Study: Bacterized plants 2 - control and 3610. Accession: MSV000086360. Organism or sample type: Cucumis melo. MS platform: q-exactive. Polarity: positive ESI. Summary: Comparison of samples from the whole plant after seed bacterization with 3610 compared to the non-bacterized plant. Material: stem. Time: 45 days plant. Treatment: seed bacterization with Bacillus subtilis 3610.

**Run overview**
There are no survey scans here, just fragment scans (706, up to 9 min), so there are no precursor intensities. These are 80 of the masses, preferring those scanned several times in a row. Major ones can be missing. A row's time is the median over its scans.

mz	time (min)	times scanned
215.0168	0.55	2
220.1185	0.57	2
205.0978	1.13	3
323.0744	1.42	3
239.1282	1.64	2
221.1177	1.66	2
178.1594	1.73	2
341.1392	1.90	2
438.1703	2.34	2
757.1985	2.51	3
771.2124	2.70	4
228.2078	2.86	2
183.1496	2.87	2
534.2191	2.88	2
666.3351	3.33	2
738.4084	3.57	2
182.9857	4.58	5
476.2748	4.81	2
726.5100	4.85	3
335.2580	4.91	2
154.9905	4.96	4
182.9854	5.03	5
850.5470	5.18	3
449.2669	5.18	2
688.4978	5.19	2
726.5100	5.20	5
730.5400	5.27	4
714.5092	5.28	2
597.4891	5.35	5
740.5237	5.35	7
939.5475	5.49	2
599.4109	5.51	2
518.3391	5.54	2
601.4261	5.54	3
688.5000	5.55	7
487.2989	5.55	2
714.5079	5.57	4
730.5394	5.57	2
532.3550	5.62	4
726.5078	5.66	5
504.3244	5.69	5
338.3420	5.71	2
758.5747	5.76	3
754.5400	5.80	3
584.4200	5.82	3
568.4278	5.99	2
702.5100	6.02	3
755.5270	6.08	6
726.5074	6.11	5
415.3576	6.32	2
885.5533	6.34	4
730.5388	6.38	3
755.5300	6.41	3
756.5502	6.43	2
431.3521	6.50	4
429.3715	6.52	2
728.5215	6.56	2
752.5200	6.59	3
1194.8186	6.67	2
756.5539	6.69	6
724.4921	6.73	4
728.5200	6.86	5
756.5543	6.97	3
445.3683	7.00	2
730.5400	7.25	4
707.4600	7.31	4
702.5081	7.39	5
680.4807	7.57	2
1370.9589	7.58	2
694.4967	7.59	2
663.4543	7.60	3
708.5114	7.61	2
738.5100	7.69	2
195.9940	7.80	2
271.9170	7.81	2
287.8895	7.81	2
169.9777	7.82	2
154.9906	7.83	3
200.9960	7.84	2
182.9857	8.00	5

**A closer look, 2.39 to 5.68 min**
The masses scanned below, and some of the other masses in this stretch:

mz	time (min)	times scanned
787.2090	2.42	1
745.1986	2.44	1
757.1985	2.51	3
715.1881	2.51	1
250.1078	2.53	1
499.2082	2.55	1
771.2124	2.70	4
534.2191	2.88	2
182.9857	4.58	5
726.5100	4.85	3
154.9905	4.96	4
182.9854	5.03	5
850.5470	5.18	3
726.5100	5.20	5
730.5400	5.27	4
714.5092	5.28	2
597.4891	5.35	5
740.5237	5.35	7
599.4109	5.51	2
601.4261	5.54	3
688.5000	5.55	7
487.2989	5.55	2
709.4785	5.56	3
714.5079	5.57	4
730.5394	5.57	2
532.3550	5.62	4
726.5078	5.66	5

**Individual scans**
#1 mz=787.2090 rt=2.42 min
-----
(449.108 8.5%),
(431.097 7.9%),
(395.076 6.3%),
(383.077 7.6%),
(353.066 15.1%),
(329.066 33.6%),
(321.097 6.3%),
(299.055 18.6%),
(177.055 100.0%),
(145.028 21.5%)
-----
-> COc1cc(C=CC(=O)OCC2OC(OC3C(c4c(O)cc5oc(-c6ccc(O)c(O)c6)cc(=O)c5c4O)OC(CO)C(O)C3O)C(O)C(O)C2O)ccc1O or a close isomer (C37H38O19, [M+H]+). Confidence 0.99. Class: Flavonoids.
Candidates for C37H38O19 [M+H]+, with the chance of each:
  COc1cc(C=CC(=O)OCC2OC(OC3C(c4c(O)cc5oc(-c6ccc(O)c(O)c6)cc(=O)c5c4O)OC(CO)C(O)C3O)C(O)C(O)C2O)ccc1O: 0.19
  7-O-(6-feruoylglucosyl)isoorientin, COc1cc(C=CC(=O)OCC2OC(Oc3cc4oc(-c5ccc(O)c(O)c5)cc(=O)c4c(O)c3C3OC(CO)C(O)C(O)C3O)C(O)C(O)C2O)ccc1O: 0.08
  not listed: 0.73
Annotated peaks:
  145.028: C9H5O2+
  177.055: C10H9O3+
  299.055: C16H11O6+
  321.097: C16H17O7+
  329.066: C17H13O7+
  353.066: C19H13O7+
  383.077: C20H15O8+
  395.076: C21H15O8+
  431.097: C21H19O10+
  449.108: C21H21O11+

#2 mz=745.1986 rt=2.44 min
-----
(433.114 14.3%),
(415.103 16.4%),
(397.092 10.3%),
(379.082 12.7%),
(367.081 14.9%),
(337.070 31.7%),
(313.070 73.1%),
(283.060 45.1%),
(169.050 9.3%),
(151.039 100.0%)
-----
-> Likely formula C35H36O18 ([M+H]+, ion C35H37O18+). Confidence 0.99. Class: Flavonoids.
Candidates for C35H36O18 [M+H]+, with the chance of each:
  COc1cc(C(=O)OCC2OC(OC3C(c4c(O)cc5oc(-c6ccc(O)cc6)cc(=O)c5c4O)OC(CO)C(O)C3O)C(O)C(O)C2O)ccc1O (in silico): 0.10
  not listed: 0.90
Annotated peaks:
  151.039: C8H7O3+
  169.050: C8H9O4+
  283.060: C16H11O5+
  313.070: C17H13O6+
  337.070: C19H13O6+
  367.081: C20H15O7+
  379.082: C21H15O7+
  397.092: C21H17O8+
  415.103: C21H19O9+
  433.114: C21H21O10+

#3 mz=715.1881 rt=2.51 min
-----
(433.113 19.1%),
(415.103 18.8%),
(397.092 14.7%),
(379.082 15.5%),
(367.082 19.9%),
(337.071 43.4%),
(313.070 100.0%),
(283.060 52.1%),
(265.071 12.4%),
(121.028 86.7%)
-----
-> Likely formula C34H34O17 ([M+H]+, ion C34H35O17+). Confidence 0.99.
Candidates for C34H34O17 [M+H]+, with the chance of each:
  O=C(OCC1OC(OC2C(c3c(O)cc4oc(-c5ccc(O)cc5)cc(=O)c4c3O)OC(CO)C(O)C2O)C(O)C(O)C1O)c1ccc(O)cc1 (in silico): 0.15
  O=C(OCC1OC(Oc2cc3oc(-c4ccc(O)cc4)cc(=O)c3c(O)c2C2OC(CO)C(O)C(O)C2O)C(O)C(O)C1O)c1ccc(O)cc1 (in silico): 0.06
  not listed: 0.79
Annotated peaks:
  121.028: C7H5O2+
  265.071: C13H13O6+
  283.060: C16H11O5+
  313.070: C17H13O6+
  337.071: C19H13O6+
  367.082: C20H15O7+
  379.082: C21H15O7+
  397.092: C21H17O8+
  415.103: C21H19O9+
  433.113: C21H21O10+

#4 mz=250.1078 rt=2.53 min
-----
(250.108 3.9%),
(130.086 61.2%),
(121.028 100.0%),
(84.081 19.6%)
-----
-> Likely formula C13H15NO4 ([M+H]+, ion C13H16NO4+). Confidence 0.98.
Candidates for C13H15NO4 [M+H]+, with the chance of each:
  1-(4-hydroxybenzoyl)piperidine-2-carboxylic acid, O=C(O)C1CCCCN1C(=O)c1ccc(O)cc1: 0.12
  1-(4-hydroxybenzoyl)-2-methylpyrrolidine-2-carboxylic acid, CC1(C(=O)O)CCCN1C(=O)c1ccc(O)cc1: 0.05
  not listed: 0.83
Annotated peaks:
  84.081: C5H10N+
  121.028: C7H5O2+
  130.086: C6H12NO2+
  250.108: C13H16NO4+ (precursor)

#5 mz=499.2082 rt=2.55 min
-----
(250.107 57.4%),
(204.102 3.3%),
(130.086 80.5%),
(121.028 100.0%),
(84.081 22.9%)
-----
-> Comes out with scan 4, and the two masses fit one molecule, C13H15NO4, as [M+H]+ there and [2M+H]+ here. The ion is then C26H31N2O8+.
Annotated peaks:
  84.081: C5H10N+
  121.028: C7H5O2+
  130.086: C6H12NO2+
  250.107: C13H16NO4+

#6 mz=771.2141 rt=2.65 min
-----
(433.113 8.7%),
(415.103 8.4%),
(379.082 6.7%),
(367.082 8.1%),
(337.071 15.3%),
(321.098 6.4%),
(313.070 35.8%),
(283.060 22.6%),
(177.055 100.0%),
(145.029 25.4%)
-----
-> Ion formula C37H39O18+; adduct and structure open. Confidence 1.00. Class: Flavonoids.
Annotated peaks:
  145.029: C9H5O2+
  177.055: C10H9O3+
  283.060: C16H11O5+
  313.070: C17H13O6+
  321.098: C16H17O7+
  337.071: C19H13O6+
  367.082: C20H15O7+
  379.082: C21H15O7+
  415.103: C21H19O9+
  433.113: C21H21O10+

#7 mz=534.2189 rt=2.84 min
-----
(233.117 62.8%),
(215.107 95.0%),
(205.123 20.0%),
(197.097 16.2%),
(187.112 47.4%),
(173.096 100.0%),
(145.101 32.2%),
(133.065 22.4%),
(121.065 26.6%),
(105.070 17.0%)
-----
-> Likely formula C23H32O13 ([M+NH4]+, ion C23H36NO13+). Confidence 1.00.
Annotated peaks:
  105.070: C8H9+
  121.065: C8H9O+
  133.065: C9H9O+
  145.101: C11H13+
  173.096: C12H13O+
  187.112: C13H15O+
  197.097: C14H13O+
  205.123: C13H17O2+
  215.107: C14H15O2+
  233.117: C14H17O3+

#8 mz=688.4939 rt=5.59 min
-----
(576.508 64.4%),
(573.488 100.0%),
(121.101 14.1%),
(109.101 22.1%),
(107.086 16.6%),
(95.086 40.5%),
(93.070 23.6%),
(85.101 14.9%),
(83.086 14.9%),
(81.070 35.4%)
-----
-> Ion formula C37H71NO8P+; adduct and structure open. Confidence 0.99.
Annotated peaks:
  81.070: C6H9+
  83.086: C6H11+
  85.101: C6H13+
  93.070: C7H9+
  95.086: C7H11+
  107.086: C8H11+
  109.101: C8H13+
  121.101: C9H13+

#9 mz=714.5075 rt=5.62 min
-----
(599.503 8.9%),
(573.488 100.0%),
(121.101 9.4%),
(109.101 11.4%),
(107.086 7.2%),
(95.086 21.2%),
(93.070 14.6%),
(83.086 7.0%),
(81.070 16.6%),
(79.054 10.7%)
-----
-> PE 34:3, C39H72NO8P, [M+H]+; phosphatidylethanolamine by its class-specific fragments.
Annotated peaks:
  79.054: C6H7+
  81.070: C6H9+
  83.086: C6H11+
  93.070: C7H9+
  95.086: C7H11+
  107.086: C8H11+
  109.101: C8H13+
  121.101: C9H13+
  573.488: C37H65O4+

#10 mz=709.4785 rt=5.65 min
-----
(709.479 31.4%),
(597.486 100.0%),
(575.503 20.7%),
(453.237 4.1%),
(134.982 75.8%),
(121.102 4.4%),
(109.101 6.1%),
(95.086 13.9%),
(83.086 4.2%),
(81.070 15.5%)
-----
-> Likely formula C38H71O8P ([M+Na]+, ion C38H71NaO8P+). Confidence 0.99.
Annotated peaks:
  81.070: C6H9+
  83.086: C6H11+
  95.086: C7H11+
  109.101: C8H13+
  121.102: C9H13+
  134.982: CH5NaO4P+
  453.237: C22H39NaO6P+
  709.479: C38H71NaO8P+ (precursor)

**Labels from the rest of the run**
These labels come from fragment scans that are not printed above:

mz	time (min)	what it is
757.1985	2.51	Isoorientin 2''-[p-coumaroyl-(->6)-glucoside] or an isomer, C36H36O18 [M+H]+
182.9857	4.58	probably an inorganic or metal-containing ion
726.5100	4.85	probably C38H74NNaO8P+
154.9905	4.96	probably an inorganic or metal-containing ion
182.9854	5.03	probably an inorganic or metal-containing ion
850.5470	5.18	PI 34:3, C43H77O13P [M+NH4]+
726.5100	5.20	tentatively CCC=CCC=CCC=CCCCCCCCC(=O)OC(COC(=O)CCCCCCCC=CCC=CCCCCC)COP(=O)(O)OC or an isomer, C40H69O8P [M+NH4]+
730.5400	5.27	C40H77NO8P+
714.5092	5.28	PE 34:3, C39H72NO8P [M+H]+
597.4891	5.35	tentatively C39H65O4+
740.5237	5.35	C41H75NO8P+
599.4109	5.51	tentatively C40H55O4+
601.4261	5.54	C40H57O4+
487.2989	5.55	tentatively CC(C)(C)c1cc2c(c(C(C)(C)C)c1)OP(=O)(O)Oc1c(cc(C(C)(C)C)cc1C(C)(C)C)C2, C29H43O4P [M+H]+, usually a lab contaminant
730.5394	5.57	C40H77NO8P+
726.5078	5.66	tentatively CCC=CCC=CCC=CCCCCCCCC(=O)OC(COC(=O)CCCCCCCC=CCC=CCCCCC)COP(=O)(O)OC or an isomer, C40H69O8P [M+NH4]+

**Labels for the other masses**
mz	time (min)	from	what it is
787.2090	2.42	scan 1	COc1cc(C=CC(=O)OCC2OC(OC3C(c4c(O)cc5oc(-c6ccc(O)c(O)c6)cc(=O)c5c4O)OC(CO)C(O)C3O)C(O)C(O)C2O)ccc1O or an isomer, C37H38O19 [M+H]+
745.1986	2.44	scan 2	probably C35H36O18 [M+H]+
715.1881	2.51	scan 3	probably C34H34O17 [M+H]+
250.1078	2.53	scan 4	probably C13H15NO4 [M+H]+
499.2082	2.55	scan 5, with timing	probably [2M+H]+ of the molecule that gives 250.1078 (C13H15NO4)
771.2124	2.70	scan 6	C37H39O18+
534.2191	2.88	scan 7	probably C23H32O13 [M+NH4]+
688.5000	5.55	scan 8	C37H71NO8P+
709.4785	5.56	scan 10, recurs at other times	probably C38H71O8P [M+Na]+ (perhaps background, or a peak's tail)
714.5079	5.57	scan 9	PE 34:3, C39H72NO8P [M+H]+
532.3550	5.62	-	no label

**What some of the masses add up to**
- At 2.53 min, 2 masses probably come from one molecule, C13H15NO4: 250.1078 [M+H]+ and 499.2082 [2M+H]+.